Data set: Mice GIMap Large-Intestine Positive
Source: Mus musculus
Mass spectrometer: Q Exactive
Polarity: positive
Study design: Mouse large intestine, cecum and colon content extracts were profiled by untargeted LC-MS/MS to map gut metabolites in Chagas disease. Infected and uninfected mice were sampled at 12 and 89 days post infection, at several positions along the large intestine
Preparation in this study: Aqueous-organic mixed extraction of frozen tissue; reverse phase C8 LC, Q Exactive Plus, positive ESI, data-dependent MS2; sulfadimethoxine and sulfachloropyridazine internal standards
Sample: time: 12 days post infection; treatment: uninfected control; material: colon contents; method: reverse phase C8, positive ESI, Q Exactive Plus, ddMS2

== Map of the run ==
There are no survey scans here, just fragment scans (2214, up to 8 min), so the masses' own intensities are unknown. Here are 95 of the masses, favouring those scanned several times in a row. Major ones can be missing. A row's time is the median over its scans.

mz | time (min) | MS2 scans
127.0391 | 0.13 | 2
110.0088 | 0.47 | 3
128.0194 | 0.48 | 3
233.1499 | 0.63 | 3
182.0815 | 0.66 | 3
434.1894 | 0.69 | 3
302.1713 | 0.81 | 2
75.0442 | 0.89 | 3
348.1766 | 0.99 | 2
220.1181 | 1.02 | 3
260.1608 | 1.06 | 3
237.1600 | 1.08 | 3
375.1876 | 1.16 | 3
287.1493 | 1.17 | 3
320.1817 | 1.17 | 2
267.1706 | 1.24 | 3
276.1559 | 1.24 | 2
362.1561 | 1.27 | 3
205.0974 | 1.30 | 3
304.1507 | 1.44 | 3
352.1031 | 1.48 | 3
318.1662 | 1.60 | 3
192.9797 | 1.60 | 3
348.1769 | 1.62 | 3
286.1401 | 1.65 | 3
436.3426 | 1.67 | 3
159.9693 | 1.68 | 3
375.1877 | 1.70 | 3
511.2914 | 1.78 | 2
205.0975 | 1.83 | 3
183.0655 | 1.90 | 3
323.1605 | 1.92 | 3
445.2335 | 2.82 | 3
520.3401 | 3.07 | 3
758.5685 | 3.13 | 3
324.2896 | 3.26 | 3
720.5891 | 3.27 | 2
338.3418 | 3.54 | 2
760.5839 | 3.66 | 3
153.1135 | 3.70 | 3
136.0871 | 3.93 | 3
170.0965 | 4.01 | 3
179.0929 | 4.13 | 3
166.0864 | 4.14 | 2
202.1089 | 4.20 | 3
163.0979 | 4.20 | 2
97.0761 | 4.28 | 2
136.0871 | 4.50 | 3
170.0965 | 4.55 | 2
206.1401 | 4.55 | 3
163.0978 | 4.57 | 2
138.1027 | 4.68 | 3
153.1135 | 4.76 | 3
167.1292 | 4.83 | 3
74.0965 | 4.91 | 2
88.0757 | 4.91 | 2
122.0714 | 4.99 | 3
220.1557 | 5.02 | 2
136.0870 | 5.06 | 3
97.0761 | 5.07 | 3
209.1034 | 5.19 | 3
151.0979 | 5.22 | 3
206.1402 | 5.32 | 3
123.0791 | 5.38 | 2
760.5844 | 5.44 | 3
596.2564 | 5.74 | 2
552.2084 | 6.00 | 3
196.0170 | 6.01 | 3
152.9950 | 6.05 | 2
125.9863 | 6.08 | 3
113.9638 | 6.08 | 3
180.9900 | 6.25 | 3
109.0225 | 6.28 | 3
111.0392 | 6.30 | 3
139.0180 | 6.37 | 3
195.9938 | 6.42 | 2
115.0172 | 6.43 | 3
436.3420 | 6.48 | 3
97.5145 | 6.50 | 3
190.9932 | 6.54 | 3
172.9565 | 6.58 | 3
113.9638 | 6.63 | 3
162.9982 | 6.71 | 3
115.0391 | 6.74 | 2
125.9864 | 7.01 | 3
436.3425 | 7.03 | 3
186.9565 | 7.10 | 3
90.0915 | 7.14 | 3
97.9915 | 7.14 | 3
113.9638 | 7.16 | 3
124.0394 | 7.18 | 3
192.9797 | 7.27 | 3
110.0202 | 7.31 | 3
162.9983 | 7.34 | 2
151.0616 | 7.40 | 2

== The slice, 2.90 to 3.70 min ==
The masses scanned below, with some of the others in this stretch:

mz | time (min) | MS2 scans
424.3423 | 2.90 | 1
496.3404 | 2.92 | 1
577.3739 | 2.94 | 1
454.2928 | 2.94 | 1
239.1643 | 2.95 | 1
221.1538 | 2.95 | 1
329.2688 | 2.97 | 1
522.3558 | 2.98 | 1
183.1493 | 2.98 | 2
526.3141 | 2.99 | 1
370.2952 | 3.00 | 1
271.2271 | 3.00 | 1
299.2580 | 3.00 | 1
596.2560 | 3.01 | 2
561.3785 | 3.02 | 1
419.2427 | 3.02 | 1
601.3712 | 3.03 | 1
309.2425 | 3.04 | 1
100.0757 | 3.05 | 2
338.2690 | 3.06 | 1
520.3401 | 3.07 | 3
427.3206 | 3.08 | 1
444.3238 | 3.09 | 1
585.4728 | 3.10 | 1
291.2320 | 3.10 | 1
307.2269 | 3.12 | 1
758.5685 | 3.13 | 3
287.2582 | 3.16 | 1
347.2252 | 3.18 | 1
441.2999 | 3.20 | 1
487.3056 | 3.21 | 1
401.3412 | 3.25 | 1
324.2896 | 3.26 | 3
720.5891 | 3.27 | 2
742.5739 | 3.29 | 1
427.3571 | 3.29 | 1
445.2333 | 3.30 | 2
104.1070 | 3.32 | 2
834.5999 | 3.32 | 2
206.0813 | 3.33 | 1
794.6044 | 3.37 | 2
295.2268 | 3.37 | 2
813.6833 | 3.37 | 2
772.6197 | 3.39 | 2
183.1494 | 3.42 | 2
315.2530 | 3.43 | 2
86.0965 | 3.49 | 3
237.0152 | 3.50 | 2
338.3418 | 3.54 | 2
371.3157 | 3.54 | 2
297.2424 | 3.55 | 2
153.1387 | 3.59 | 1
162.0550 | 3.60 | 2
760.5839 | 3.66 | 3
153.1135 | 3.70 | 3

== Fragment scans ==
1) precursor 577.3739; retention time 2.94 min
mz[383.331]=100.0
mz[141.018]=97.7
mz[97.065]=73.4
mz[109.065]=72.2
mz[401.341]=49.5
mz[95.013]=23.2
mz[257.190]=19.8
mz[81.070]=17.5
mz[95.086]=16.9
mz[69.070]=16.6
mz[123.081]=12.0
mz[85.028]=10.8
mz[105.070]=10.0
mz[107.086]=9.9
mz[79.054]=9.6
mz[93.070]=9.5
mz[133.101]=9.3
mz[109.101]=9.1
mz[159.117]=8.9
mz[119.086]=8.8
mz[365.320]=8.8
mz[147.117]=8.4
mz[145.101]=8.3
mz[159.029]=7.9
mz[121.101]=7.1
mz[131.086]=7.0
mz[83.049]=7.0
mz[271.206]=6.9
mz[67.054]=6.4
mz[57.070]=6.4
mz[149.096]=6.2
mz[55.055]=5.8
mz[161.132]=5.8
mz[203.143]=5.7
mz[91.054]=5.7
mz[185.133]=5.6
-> Likely formula C33H52O8 ([M+H]+, ion C33H53O8+). Class: Steroids and steroid derivatives.
Peak formulas, by exact mass: m/z 55.055 C4H7+; m/z 57.070 C4H9+; m/z 67.054 C5H7+; m/z 69.070 C5H9+; m/z 79.054 C6H7+; m/z 81.070 C6H9+; m/z 83.049 C5H7O+; m/z 85.028 C4H5O2+; m/z 91.054 C7H7+; m/z 93.070 C7H9+; m/z 95.013 C5H3O2+; m/z 95.086 C7H11+; m/z 97.065 C6H9O+; m/z 105.070 C8H9+; m/z 107.086 C8H11+; m/z 109.065 C7H9O+; m/z 109.101 C8H13+; m/z 119.086 C9H11+; m/z 121.101 C9H13+; m/z 123.081 C8H11O+; m/z 131.086 C10H11+; m/z 133.101 C10H13+; m/z 141.018 C6H5O4+; m/z 145.101 C11H13+; m/z 147.117 C11H15+; m/z 149.096 C10H13O+; m/z 159.029 C6H7O5+; m/z 159.117 C12H15+; m/z 161.132 C12H17+; m/z 185.133 C14H17+; m/z 203.143 C14H19O+; m/z 257.190 C18H25O+; m/z 271.206 C19H27O+; m/z 365.320 C27H41+; m/z 383.331 C27H43O+; m/z 401.341 C27H45O2+

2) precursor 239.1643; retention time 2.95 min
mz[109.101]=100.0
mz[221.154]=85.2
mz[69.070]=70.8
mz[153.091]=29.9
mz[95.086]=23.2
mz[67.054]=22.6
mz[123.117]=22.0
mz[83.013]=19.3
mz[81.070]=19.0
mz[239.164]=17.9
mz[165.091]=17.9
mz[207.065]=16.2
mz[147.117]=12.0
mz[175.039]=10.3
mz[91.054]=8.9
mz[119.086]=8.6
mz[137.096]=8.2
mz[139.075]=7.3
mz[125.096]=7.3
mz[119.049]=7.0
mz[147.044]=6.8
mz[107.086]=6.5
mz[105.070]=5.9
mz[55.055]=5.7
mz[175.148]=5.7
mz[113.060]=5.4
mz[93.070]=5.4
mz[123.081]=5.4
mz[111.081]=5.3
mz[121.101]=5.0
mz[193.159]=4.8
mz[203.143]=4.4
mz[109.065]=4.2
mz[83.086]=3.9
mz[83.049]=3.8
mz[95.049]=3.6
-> The ion is C14H23O3+.
Peak formulas, by exact mass: m/z 55.055 C4H7+; m/z 67.054 C5H7+; m/z 69.070 C5H9+; m/z 81.070 C6H9+; m/z 83.013 C4H3O2+; m/z 91.054 C7H7+; m/z 93.070 C7H9+; m/z 95.086 C7H11+; m/z 105.070 C8H9+; m/z 107.086 C8H11+; m/z 109.065 C7H9O+; m/z 109.101 C8H13+; m/z 111.081 C7H11O+; m/z 113.060 C6H9O2+; m/z 119.049 C8H7O+; m/z 119.086 C9H11+; m/z 121.101 C9H13+; m/z 123.081 C8H11O+; m/z 123.117 C9H15+; m/z 125.096 C8H13O+; m/z 137.096 C9H13O+; m/z 139.075 C8H11O2+; m/z 147.117 C11H15+ (loss of C3H8O3); m/z 153.091 C9H13O2+ (loss of C5H10O); m/z 165.091 C10H13O2+ (loss of C4H10O); m/z 175.148 C13H19+ (loss of CH2O2 + H2O); m/z 193.159 C13H21O+ (loss of CH2O2); m/z 203.143 C14H19O+ (loss of 2 H2O); m/z 221.154 C14H21O2+ (loss of H2O); m/z 239.164 precursor

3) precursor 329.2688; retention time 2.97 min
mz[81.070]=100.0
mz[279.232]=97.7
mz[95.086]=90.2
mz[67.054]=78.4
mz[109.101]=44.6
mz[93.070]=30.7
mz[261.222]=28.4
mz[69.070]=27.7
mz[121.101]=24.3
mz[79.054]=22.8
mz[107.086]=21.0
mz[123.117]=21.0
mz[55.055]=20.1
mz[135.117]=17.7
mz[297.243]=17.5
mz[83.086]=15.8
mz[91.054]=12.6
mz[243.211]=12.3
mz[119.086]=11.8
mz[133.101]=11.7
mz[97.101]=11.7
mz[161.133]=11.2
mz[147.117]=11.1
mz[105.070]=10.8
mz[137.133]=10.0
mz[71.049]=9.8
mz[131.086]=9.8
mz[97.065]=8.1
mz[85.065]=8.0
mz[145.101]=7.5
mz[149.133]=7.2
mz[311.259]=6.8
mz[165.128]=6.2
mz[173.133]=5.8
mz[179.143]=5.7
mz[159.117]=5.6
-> Likely formula C19H36O4 ([M+H]+, ion C19H37O4+).
Peak formulas, by exact mass: m/z 55.055 C4H7+; m/z 67.054 C5H7+; m/z 69.070 C5H9+; m/z 71.049 C4H7O+; m/z 79.054 C6H7+; m/z 81.070 C6H9+; m/z 83.086 C6H11+; m/z 85.065 C5H9O+; m/z 91.054 C7H7+; m/z 93.070 C7H9+; m/z 95.086 C7H11+; m/z 97.065 C6H9O+; m/z 97.101 C7H13+; m/z 105.070 C8H9+; m/z 107.086 C8H11+; m/z 109.101 C8H13+; m/z 119.086 C9H11+; m/z 121.101 C9H13+; m/z 123.117 C9H15+; m/z 131.086 C10H11+; m/z 133.101 C10H13+; m/z 135.117 C10H15+; m/z 137.133 C10H17+; m/z 145.101 C11H13+; m/z 147.117 C11H15+; m/z 149.133 C11H17+; m/z 159.117 C12H15+; m/z 161.133 C12H17+; m/z 165.128 C11H17O+; m/z 173.133 C13H17+; m/z 179.143 C12H19O+; m/z 243.211 C18H27+; m/z 261.222 C18H29O+; m/z 279.232 C18H31O2+; m/z 297.243 C18H33O3+ (loss of CH4O); m/z 311.259 C19H35O3+ (loss of H2O)

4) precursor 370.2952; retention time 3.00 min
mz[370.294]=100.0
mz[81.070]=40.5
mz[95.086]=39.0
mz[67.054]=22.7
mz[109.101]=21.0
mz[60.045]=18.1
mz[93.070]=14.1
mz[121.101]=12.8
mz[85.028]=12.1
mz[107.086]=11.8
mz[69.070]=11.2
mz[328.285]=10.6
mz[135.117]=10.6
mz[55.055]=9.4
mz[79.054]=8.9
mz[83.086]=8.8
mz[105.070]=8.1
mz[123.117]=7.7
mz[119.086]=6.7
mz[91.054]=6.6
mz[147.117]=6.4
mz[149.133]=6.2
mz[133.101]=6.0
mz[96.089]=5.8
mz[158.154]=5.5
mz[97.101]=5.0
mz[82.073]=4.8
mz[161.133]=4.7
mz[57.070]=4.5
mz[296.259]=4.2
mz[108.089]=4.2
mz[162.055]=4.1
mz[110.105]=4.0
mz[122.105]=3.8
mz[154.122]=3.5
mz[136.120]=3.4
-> Ion formula probably C21H40NO4+.
Peak formulas, by exact mass: m/z 55.055 C4H7+; m/z 57.070 C4H9+; m/z 60.045 C2H6NO+; m/z 67.054 C5H7+; m/z 69.070 C5H9+; m/z 79.054 C6H7+; m/z 81.070 C6H9+; m/z 83.086 C6H11+; m/z 85.028 C4H5O2+; m/z 91.054 C7H7+; m/z 93.070 C7H9+; m/z 95.086 C7H11+; m/z 97.101 C7H13+; m/z 105.070 C8H9+; m/z 107.086 C8H11+; m/z 109.101 C8H13+; m/z 119.086 C9H11+; m/z 121.101 C9H13+; m/z 123.117 C9H15+; m/z 133.101 C10H13+; m/z 135.117 C10H15+; m/z 147.117 C11H15+; m/z 149.133 C11H17+; m/z 154.122 C9H16NO+; m/z 158.154 C9H20NO+; m/z 161.133 C12H17+; m/z 296.259 C18H34NO2+ (loss of C3H6O2); m/z 328.285 C19H38NO3+ (loss of C2H2O); m/z 370.294 precursor

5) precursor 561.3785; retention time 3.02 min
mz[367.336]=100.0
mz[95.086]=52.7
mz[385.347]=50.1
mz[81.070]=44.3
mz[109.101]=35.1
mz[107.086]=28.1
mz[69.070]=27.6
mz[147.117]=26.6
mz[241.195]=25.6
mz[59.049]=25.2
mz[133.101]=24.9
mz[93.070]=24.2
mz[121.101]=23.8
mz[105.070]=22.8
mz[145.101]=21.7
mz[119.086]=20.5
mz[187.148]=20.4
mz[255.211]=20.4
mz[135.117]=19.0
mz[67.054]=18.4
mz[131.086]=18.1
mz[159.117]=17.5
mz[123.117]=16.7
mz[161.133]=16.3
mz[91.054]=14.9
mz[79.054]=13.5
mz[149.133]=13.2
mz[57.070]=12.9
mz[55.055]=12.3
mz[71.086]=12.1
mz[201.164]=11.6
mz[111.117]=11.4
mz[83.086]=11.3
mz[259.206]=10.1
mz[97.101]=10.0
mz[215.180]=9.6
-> The ion is C33H53O7+.
Structure candidates for C33H52O7 [M+H]+, most likely first: Vitamin D3 glucosiduronate, C=C1CCC(OC2OC(C(=O)O)C(O)C(O)C2O)CC1=CC=C1CCCC2(C)C1CCC2C(C)CCCC(C)C: 39%; none of these: 61%
Peak formulas, by exact mass: m/z 55.055 C4H7+; m/z 57.070 C4H9+; m/z 59.049 C3H7O+; m/z 67.054 C5H7+; m/z 69.070 C5H9+; m/z 71.086 C5H11+; m/z 79.054 C6H7+; m/z 81.070 C6H9+; m/z 83.086 C6H11+; m/z 91.054 C7H7+; m/z 93.070 C7H9+; m/z 95.086 C7H11+; m/z 97.101 C7H13+; m/z 105.070 C8H9+; m/z 107.086 C8H11+; m/z 109.101 C8H13+; m/z 111.117 C8H15+; m/z 119.086 C9H11+; m/z 121.101 C9H13+; m/z 123.117 C9H15+; m/z 131.086 C10H11+; m/z 133.101 C10H13+; m/z 135.117 C10H15+; m/z 145.101 C11H13+; m/z 147.117 C11H15+; m/z 149.133 C11H17+; m/z 159.117 C12H15+; m/z 161.133 C12H17+; m/z 187.148 C14H19+; m/z 201.164 C15H21+; m/z 215.180 C16H23+; m/z 241.195 C18H25+; m/z 255.211 C19H27+; m/z 259.206 C18H27O+; m/z 367.336 C27H43+; m/z 385.347 C27H45O+

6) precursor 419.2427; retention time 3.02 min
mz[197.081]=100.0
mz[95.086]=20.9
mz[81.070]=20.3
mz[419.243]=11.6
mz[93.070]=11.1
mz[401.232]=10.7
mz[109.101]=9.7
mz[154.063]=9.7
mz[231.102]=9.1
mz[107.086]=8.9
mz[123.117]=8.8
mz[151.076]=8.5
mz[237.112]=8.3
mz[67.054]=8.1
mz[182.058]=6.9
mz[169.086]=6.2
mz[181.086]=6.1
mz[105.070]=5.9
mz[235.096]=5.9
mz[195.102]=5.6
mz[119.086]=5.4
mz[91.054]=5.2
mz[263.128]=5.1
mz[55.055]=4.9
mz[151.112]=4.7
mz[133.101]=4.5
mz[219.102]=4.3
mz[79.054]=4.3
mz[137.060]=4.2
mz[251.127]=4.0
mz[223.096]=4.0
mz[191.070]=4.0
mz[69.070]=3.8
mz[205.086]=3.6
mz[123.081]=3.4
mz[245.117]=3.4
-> The ion is C24H35O6+. Class: Prenol lipids.
Peak formulas, by exact mass: m/z 55.055 C4H7+; m/z 67.054 C5H7+; m/z 79.054 C6H7+; m/z 81.070 C6H9+; m/z 91.054 C7H7+; m/z 93.070 C7H9+; m/z 95.086 C7H11+; m/z 105.070 C8H9+; m/z 107.086 C8H11+; m/z 109.101 C8H13+; m/z 119.086 C9H11+; m/z 123.117 C9H15+; m/z 133.101 C10H13+; m/z 137.060 C8H9O2+; m/z 151.076 C9H11O2+; m/z 151.112 C10H15O+; m/z 169.086 C9H13O3+; m/z 181.086 C10H13O3+; m/z 195.102 C11H15O3+; m/z 197.081 C10H13O4+; m/z 219.102 C13H15O3+; m/z 231.102 C14H15O3+; m/z 235.096 C13H15O4+; m/z 237.112 C13H17O4+; m/z 251.127 C14H19O4+; m/z 263.128 C15H19O4+; m/z 401.232 C24H33O5+ (loss of H2O); m/z 419.243 precursor

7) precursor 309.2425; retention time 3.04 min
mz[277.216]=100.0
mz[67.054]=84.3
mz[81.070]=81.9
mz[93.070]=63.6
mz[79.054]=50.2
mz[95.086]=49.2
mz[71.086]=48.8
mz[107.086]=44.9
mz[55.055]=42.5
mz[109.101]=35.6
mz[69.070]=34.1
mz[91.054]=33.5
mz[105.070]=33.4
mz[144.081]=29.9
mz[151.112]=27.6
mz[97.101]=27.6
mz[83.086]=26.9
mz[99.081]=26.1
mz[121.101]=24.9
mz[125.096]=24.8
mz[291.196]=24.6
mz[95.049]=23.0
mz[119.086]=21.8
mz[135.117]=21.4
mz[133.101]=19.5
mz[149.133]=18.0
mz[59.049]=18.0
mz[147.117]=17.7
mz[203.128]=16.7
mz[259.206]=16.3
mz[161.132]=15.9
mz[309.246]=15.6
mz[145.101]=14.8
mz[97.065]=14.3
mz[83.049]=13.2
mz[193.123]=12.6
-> The ion is C19H33O3+. Class: Fatty Acyls.
Peak formulas, by exact mass: m/z 55.055 C4H7+; m/z 59.049 C3H7O+; m/z 67.054 C5H7+; m/z 69.070 C5H9+; m/z 71.086 C5H11+; m/z 79.054 C6H7+; m/z 81.070 C6H9+; m/z 83.049 C5H7O+; m/z 83.086 C6H11+; m/z 91.054 C7H7+; m/z 93.070 C7H9+; m/z 95.049 C6H7O+; m/z 95.086 C7H11+; m/z 97.065 C6H9O+; m/z 97.101 C7H13+; m/z 99.081 C6H11O+; m/z 105.070 C8H9+; m/z 107.086 C8H11+; m/z 109.101 C8H13+; m/z 119.086 C9H11+; m/z 121.101 C9H13+; m/z 125.096 C8H13O+; m/z 133.101 C10H13+; m/z 135.117 C10H15+; m/z 145.101 C11H13+; m/z 147.117 C11H15+; m/z 149.133 C11H17+; m/z 151.112 C10H15O+; m/z 161.132 C12H17+; m/z 193.123 C12H17O2+; m/z 259.206 C18H27O+; m/z 277.216 C18H29O2+ (loss of CH4O); m/z 309.246 precursor

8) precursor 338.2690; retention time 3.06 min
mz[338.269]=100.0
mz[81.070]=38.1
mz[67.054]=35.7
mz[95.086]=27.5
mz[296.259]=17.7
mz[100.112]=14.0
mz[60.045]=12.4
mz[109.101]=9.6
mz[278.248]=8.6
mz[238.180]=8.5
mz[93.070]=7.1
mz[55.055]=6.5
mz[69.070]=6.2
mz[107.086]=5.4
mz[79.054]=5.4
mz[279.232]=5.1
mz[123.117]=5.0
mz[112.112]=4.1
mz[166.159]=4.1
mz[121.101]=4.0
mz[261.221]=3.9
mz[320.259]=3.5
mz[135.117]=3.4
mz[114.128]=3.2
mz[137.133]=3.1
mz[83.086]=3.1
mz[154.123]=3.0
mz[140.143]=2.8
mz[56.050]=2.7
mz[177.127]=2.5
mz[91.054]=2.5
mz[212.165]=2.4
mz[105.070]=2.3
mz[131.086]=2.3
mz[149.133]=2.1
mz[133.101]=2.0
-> The ion is C20H36NO3+.
Peak formulas, by exact mass: m/z 55.055 C4H7+; m/z 56.050 C3H6N+; m/z 60.045 C2H6NO+; m/z 67.054 C5H7+; m/z 69.070 C5H9+; m/z 79.054 C6H7+; m/z 81.070 C6H9+; m/z 83.086 C6H11+; m/z 91.054 C7H7+; m/z 93.070 C7H9+; m/z 95.086 C7H11+; m/z 100.112 C6H14N+; m/z 105.070 C8H9+; m/z 107.086 C8H11+; m/z 109.101 C8H13+; m/z 112.112 C7H14N+; m/z 114.128 C7H16N+; m/z 121.101 C9H13+; m/z 123.117 C9H15+; m/z 131.086 C10H11+; m/z 133.101 C10H13+; m/z 135.117 C10H15+; m/z 137.133 C10H17+; m/z 140.143 C9H18N+; m/z 149.133 C11H17+; m/z 154.123 C9H16NO+; m/z 166.159 C11H20N+; m/z 177.127 C12H17O+; m/z 212.165 C12H22NO2+; m/z 238.180 C14H24NO2+; m/z 261.221 C18H29O+ (loss of C2H7NO2); m/z 278.248 C18H32NO+ (loss of C2H4O2); m/z 279.232 C18H31O2+ (loss of C2H5NO); m/z 296.259 C18H34NO2+ (loss of C2H2O); m/z 320.259 C20H34NO2+ (loss of H2O); m/z 338.269 precursor

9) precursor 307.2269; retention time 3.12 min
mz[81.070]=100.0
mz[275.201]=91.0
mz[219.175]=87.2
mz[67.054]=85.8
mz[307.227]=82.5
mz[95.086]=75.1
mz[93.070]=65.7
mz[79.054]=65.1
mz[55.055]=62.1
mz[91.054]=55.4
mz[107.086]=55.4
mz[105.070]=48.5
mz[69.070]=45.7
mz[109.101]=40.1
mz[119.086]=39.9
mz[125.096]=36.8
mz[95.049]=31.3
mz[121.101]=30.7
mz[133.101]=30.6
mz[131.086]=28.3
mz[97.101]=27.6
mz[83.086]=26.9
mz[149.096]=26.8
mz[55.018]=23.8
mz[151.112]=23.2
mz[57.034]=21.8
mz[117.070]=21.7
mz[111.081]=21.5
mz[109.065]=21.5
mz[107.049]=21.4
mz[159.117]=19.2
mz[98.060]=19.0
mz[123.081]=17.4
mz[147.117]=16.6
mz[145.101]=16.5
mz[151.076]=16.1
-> The ion is C19H31O3+.
Peak formulas, by exact mass: m/z 55.018 C3H3O+; m/z 55.055 C4H7+; m/z 57.034 C3H5O+; m/z 67.054 C5H7+; m/z 69.070 C5H9+; m/z 79.054 C6H7+; m/z 81.070 C6H9+; m/z 83.086 C6H11+; m/z 91.054 C7H7+; m/z 93.070 C7H9+; m/z 95.049 C6H7O+; m/z 95.086 C7H11+; m/z 97.101 C7H13+; m/z 105.070 C8H9+; m/z 107.049 C7H7O+; m/z 107.086 C8H11+; m/z 109.065 C7H9O+; m/z 109.101 C8H13+; m/z 111.081 C7H11O+; m/z 117.070 C9H9+; m/z 119.086 C9H11+; m/z 121.101 C9H13+; m/z 123.081 C8H11O+; m/z 125.096 C8H13O+; m/z 131.086 C10H11+; m/z 133.101 C10H13+; m/z 145.101 C11H13+; m/z 147.117 C11H15+; m/z 149.096 C10H13O+; m/z 151.076 C9H11O2+; m/z 151.112 C10H15O+; m/z 159.117 C12H15+; m/z 219.175 C15H23O+ (loss of C4H8O2); m/z 275.201 C18H27O2+ (loss of CH4O); m/z 307.227 precursor

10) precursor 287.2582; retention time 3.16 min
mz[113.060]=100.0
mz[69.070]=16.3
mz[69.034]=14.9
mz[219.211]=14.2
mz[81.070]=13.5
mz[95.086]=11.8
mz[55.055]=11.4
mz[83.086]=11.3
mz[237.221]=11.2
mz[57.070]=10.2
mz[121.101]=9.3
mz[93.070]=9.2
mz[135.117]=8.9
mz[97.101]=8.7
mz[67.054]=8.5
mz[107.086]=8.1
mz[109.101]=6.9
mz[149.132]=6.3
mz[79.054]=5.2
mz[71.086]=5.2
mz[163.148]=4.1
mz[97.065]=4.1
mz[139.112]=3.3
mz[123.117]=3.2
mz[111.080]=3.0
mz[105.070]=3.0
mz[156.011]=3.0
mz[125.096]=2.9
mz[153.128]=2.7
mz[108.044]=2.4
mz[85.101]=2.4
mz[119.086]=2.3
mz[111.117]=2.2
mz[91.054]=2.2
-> Likely formula C17H34O3 ([M+H]+, ion C17H35O3+). Class: Fatty Acyls.
Structure candidates for C17H34O3 [M+H]+, most likely first: methyl 9-hydroxyhexadecanoate, CCCCCCCC(O)CCCCCCCC(=O)OC: 6%; Methyl 16-hydroxyhexadecanoate, COC(=O)CCCCCCCCCCCCCCCO: 5%; none of these: 89%
Peak formulas, by exact mass: m/z 55.055 C4H7+; m/z 57.070 C4H9+; m/z 67.054 C5H7+; m/z 69.034 C4H5O+; m/z 69.070 C5H9+; m/z 71.086 C5H11+; m/z 79.054 C6H7+; m/z 81.070 C6H9+; m/z 83.086 C6H11+; m/z 93.070 C7H9+; m/z 95.086 C7H11+; m/z 97.065 C6H9O+; m/z 97.101 C7H13+; m/z 107.086 C8H11+; m/z 109.101 C8H13+; m/z 113.060 C6H9O2+; m/z 121.101 C9H13+; m/z 135.117 C10H15+; m/z 149.132 C11H17+; m/z 219.211 C16H27+; m/z 237.221 C16H29O+

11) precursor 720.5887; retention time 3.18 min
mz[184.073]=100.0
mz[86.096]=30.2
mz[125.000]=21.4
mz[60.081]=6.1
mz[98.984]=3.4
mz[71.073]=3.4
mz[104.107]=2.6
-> Lipid: PC O-32:0 (C40H82NO7P, [M+H]+).
Peak formulas, by exact mass: m/z 60.081 C3H10N+; m/z 86.096 C5H12N+; m/z 125.000 C2H6O4P+; m/z 184.073 C5H15NO4P+

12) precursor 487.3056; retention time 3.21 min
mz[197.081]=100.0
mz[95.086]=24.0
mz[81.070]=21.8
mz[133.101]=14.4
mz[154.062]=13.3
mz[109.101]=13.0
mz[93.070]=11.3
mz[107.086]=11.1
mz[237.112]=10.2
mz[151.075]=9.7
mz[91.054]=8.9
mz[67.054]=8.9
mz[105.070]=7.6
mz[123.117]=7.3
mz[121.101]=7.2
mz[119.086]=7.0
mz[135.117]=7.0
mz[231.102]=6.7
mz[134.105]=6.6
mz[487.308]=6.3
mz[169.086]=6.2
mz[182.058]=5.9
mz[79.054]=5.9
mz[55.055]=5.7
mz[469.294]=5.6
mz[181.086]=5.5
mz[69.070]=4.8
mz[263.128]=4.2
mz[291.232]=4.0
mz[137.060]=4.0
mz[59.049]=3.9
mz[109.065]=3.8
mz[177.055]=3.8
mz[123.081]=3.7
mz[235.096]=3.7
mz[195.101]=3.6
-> The ion is C29H43O6+. Class: Prenol lipids.
Peak formulas, by exact mass: m/z 55.055 C4H7+; m/z 67.054 C5H7+; m/z 69.070 C5H9+; m/z 79.054 C6H7+; m/z 81.070 C6H9+; m/z 91.054 C7H7+; m/z 93.070 C7H9+; m/z 95.086 C7H11+; m/z 105.070 C8H9+; m/z 107.086 C8H11+; m/z 109.101 C8H13+; m/z 119.086 C9H11+; m/z 121.101 C9H13+; m/z 123.117 C9H15+; m/z 133.101 C10H13+; m/z 135.117 C10H15+; m/z 137.060 C8H9O2+; m/z 151.075 C9H11O2+; m/z 154.062 C8H10O3+•; m/z 169.086 C9H13O3+; m/z 181.086 C10H13O3+; m/z 197.081 C10H13O4+; m/z 231.102 C14H15O3+; m/z 237.112 C13H17O4+; m/z 263.128 C15H19O4+; m/z 291.232 C19H31O2+; m/z 469.294 C29H41O5+ (loss of H2O); m/z 487.308 precursor

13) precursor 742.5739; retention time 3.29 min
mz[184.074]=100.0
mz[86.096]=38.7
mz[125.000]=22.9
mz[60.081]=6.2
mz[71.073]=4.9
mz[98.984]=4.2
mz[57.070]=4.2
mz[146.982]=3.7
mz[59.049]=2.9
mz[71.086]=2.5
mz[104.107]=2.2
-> Appears at about the same time as scan 11, and together they fit one molecule, C40H82NO7P, as [M+H]+ there and [M+Na]+ here. That would make the ion C40H82NNaO7P+.
Peak formulas, by exact mass: m/z 57.070 C4H9+; m/z 60.081 C3H10N+; m/z 86.096 C5H12N+

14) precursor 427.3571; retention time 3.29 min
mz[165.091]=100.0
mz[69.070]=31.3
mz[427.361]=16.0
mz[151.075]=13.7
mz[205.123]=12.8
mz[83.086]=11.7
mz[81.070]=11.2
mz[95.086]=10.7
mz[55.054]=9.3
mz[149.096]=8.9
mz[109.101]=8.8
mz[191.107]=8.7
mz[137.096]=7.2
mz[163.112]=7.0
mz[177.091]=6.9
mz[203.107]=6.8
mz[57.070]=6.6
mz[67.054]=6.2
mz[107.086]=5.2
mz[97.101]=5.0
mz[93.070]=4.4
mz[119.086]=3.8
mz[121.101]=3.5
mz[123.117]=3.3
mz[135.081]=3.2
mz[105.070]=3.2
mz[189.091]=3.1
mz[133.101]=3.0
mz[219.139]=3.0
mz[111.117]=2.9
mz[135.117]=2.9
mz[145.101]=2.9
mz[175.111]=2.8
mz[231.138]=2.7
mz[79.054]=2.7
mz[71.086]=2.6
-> The ion is C29H47O2+. Class: Prenol lipids.
Peak formulas, by exact mass: m/z 55.054 C4H7+; m/z 57.070 C4H9+; m/z 67.054 C5H7+; m/z 69.070 C5H9+; m/z 81.070 C6H9+; m/z 83.086 C6H11+; m/z 93.070 C7H9+; m/z 95.086 C7H11+; m/z 97.101 C7H13+; m/z 107.086 C8H11+; m/z 109.101 C8H13+; m/z 137.096 C9H13O+; m/z 149.096 C10H13O+; m/z 151.075 C9H11O2+; m/z 163.112 C11H15O+; m/z 165.091 C10H13O2+; m/z 177.091 C11H13O2+; m/z 191.107 C12H15O2+; m/z 203.107 C13H15O2+; m/z 205.123 C13H17O2+; m/z 427.361 precursor

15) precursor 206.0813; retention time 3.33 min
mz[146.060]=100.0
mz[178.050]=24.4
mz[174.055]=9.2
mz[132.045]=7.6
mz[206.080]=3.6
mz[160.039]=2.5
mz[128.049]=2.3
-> [M+H]+ of C11H11NO3; best candidate, uncertain: Methyl oxindole-3-acetate, COC(=O)CC1C(=O)Nc2ccccc21. Class: Indoles and derivatives.
Structure candidates for C11H11NO3 [M+H]+, most likely first: Methyl oxindole-3-acetate, COC(=O)CC1C(=O)Nc2ccccc21: 65%; 2-(4-oxo-2,3-dihydro-1H-quinolin-2-yl)acetic acid, O=C(O)CC1CC(=O)c2ccccc2N1: 4%; none of these: 31%
Peak formulas, by exact mass: m/z 132.045 C8H6NO+ (loss of C3H6O2); m/z 146.060 C9H8NO+ (loss of C2H4O2); m/z 174.055 C10H8NO2+ (loss of CH4O); m/z 178.050 C9H8NO3+ (loss of C2H4); m/z 206.080 precursor

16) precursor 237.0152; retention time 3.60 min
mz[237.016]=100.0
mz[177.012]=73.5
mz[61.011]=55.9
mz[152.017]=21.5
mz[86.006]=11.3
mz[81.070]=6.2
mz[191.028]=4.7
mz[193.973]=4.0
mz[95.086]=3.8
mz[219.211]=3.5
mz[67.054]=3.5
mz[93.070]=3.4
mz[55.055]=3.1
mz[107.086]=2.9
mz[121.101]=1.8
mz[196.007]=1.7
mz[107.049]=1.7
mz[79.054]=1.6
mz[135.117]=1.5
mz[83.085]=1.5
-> [M+H]+ of C10H8N2OS2; best candidate, uncertain: 2-(4,5-dihydro-1,3-thiazol-2-yl)-1,3-benzothiazol-6-ol, Oc1ccc2nc(C3=NCCS3)sc2c1. Class: Benzothiazoles.
Structure candidates for C10H8N2OS2 [M+H]+, most likely first: 2-(4,5-dihydro-1,3-thiazol-2-yl)-1,3-benzothiazol-6-ol, Oc1ccc2nc(C3=NCCS3)sc2c1: 52%; 2-(4,5-dihydro-1,3-thiazol-2-yl)-1,2-benzothiazol-3-one, O=c1c2ccccc2sn1C1=NCCS1: 4%; 2-(4,5-dihydro-1,3-thiazol-2-yl)-1,3-benzothiazol-4-ol, Oc1cccc2sc(C3=NCCS3)nc12: 4%; none of these: 40%
Peak formulas, by exact mass: m/z 61.011 C2H5S+; m/z 86.006 C3H4NS+; m/z 152.017 C7H6NOS+ (loss of C3H3NS); m/z 177.012 C8H5N2OS+ (loss of C2H4S); m/z 191.028 C9H7N2OS+ (loss of CH2S); m/z 237.016 precursor

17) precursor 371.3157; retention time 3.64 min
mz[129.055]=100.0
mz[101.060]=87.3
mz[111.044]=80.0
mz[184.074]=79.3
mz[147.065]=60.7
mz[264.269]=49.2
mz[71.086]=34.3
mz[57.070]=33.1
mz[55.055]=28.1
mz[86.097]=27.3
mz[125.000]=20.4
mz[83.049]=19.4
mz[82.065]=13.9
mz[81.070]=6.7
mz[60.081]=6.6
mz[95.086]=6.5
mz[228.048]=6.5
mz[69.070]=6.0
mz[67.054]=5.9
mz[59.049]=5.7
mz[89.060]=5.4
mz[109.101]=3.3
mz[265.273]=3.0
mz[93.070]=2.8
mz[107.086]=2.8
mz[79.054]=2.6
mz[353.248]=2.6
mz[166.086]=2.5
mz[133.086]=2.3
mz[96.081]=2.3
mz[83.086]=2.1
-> Small ions: 147.065 C6H11O4+, 129.055 C6H9O3+, 111.044 C6H7O2+, 101.060 C5H9O2+, 95.086 C7H11+, 89.060 C4H9O2+, 86.097 C5H12N+, 83.049 C5H7O+, 82.065 C5H8N+, 81.070 C6H9+, 71.086 C5H11+, 69.070 C5H9+, 67.054 C5H7+, 60.081 C3H10N+, 59.049 C3H7O+, 57.070 C4H9+, 55.055 C4H7+. Formula: undetermined. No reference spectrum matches.

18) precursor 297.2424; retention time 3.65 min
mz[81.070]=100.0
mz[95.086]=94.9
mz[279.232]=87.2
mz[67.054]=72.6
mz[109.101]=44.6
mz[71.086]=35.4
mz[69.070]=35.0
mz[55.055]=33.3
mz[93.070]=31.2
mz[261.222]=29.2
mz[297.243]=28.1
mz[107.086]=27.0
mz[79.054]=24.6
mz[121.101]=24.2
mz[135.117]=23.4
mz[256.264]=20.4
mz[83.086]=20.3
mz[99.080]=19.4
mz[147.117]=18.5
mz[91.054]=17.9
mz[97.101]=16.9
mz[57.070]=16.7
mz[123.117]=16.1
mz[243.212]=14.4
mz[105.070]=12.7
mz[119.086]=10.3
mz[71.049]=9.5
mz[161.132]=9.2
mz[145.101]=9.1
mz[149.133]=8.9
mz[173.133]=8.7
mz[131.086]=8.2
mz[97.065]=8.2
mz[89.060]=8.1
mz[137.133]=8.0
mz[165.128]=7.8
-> Tentatively the lipid FA 18:1;O2 (C18H34O4, [M+H-H2O]+).
Peak formulas, by exact mass: m/z 55.055 C4H7+; m/z 57.070 C4H9+; m/z 67.054 C5H7+; m/z 69.070 C5H9+; m/z 71.049 C4H7O+; m/z 71.086 C5H11+; m/z 79.054 C6H7+; m/z 81.070 C6H9+; m/z 83.086 C6H11+; m/z 91.054 C7H7+; m/z 93.070 C7H9+; m/z 95.086 C7H11+; m/z 97.065 C6H9O+; m/z 97.101 C7H13+; m/z 99.080 C6H11O+; m/z 105.070 C8H9+; m/z 107.086 C8H11+; m/z 109.101 C8H13+; m/z 119.086 C9H11+; m/z 121.101 C9H13+; m/z 123.117 C9H15+; m/z 131.086 C10H11+; m/z 135.117 C10H15+; m/z 137.133 C10H17+; m/z 145.101 C11H13+; m/z 147.117 C11H15+; m/z 149.133 C11H17+; m/z 161.132 C12H17+; m/z 165.128 C11H17O+; m/z 261.222 C18H29O+ (loss of 2 H2O); m/z 279.232 C18H31O2+ (loss of H2O); m/z 297.243 precursor

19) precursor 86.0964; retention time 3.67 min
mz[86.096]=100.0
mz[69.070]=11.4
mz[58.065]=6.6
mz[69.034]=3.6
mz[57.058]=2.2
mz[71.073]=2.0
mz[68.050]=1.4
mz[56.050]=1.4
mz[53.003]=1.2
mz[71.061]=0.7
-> Likely formula C5H11N ([M+H]+, ion C5H12N+).
Peak formulas, by exact mass: m/z 56.050 C3H6N+ (loss of C2H6); m/z 58.065 C3H8N+ (loss of C2H4); m/z 69.070 C5H9+ (loss of NH3); m/z 86.096 precursor

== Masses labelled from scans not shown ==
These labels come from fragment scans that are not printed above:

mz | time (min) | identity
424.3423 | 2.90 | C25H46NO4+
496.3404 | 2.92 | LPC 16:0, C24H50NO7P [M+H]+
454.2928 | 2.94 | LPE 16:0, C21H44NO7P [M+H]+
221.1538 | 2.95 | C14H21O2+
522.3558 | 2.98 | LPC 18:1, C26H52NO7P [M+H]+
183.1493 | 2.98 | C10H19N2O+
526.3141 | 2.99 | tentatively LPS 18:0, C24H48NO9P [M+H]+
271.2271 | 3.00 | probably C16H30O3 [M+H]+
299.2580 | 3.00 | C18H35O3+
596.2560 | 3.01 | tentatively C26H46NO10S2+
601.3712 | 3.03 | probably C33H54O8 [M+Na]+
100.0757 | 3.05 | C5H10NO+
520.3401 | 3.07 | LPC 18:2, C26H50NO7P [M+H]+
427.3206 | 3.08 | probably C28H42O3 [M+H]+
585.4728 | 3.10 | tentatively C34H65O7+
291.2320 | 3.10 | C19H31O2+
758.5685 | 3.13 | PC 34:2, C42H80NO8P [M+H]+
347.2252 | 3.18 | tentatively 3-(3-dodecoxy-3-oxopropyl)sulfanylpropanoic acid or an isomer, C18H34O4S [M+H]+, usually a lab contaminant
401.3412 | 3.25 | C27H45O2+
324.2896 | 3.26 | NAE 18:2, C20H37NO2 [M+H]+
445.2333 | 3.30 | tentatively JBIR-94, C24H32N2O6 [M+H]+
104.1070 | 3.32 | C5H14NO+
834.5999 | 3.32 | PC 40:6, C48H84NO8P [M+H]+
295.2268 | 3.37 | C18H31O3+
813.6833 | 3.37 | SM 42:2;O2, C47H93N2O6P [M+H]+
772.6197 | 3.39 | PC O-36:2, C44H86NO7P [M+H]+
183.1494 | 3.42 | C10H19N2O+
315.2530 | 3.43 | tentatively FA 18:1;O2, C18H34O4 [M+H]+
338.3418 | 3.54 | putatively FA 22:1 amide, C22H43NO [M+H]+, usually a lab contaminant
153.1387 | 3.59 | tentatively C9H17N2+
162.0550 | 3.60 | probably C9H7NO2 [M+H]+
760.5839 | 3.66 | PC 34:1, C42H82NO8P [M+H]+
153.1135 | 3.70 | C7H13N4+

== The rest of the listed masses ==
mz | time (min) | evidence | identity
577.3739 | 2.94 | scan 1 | probably C33H52O8 [M+H]+
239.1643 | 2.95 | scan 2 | C14H23O3+
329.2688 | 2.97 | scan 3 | probably C19H36O4 [M+H]+
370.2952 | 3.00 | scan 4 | tentatively C21H40NO4+
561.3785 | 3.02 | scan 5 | C33H53O7+
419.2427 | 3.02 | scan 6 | C24H35O6+
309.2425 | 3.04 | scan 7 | C19H33O3+
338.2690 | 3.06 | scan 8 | C20H36NO3+
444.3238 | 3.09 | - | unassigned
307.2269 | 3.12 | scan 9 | C19H31O3+
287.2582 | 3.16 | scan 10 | probably C17H34O3 [M+H]+
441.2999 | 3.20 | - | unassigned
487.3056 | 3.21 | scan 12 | C29H43O6+
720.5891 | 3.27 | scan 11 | PC O-32:0, C40H82NO7P [M+H]+
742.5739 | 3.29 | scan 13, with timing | probably [M+Na]+ of the molecule that gives 720.5891 (PC O-32:0)
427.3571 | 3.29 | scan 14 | C29H47O2+
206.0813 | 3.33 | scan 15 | tentatively Methyl oxindole-3-acetate, C11H11NO3 [M+H]+
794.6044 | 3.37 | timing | probably [M+Na]+ of the molecule that gives 772.6197 (PC O-36:2)
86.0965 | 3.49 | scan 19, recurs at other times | probably C5H11N [M+H]+ (perhaps background, or a peak's tail)
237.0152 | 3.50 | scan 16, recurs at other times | tentatively 2-(4,5-dihydro-1,3-thiazol-2-yl)-1,3-benzothiazol-6-ol, C10H8N2OS2 [M+H]+ (perhaps background, or a peak's tail)
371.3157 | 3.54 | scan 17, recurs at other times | unassigned (perhaps background, or a peak's tail)
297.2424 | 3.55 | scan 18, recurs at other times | tentatively FA 18:1;O2, C18H34O4 [M+H-H2O]+ (perhaps background, or a peak's tail)

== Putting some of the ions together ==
- At 3.27 min, 2 masses probably come from one molecule, PC O-32:0 (C40H82NO7P): 720.5891 [M+H]+ and 742.5739 [M+Na]+.
- At 3.39 min, 2 masses probably come from one molecule, PC O-36:2 (C44H86NO7P): 772.6197 [M+H]+ and 794.6044 [M+Na]+.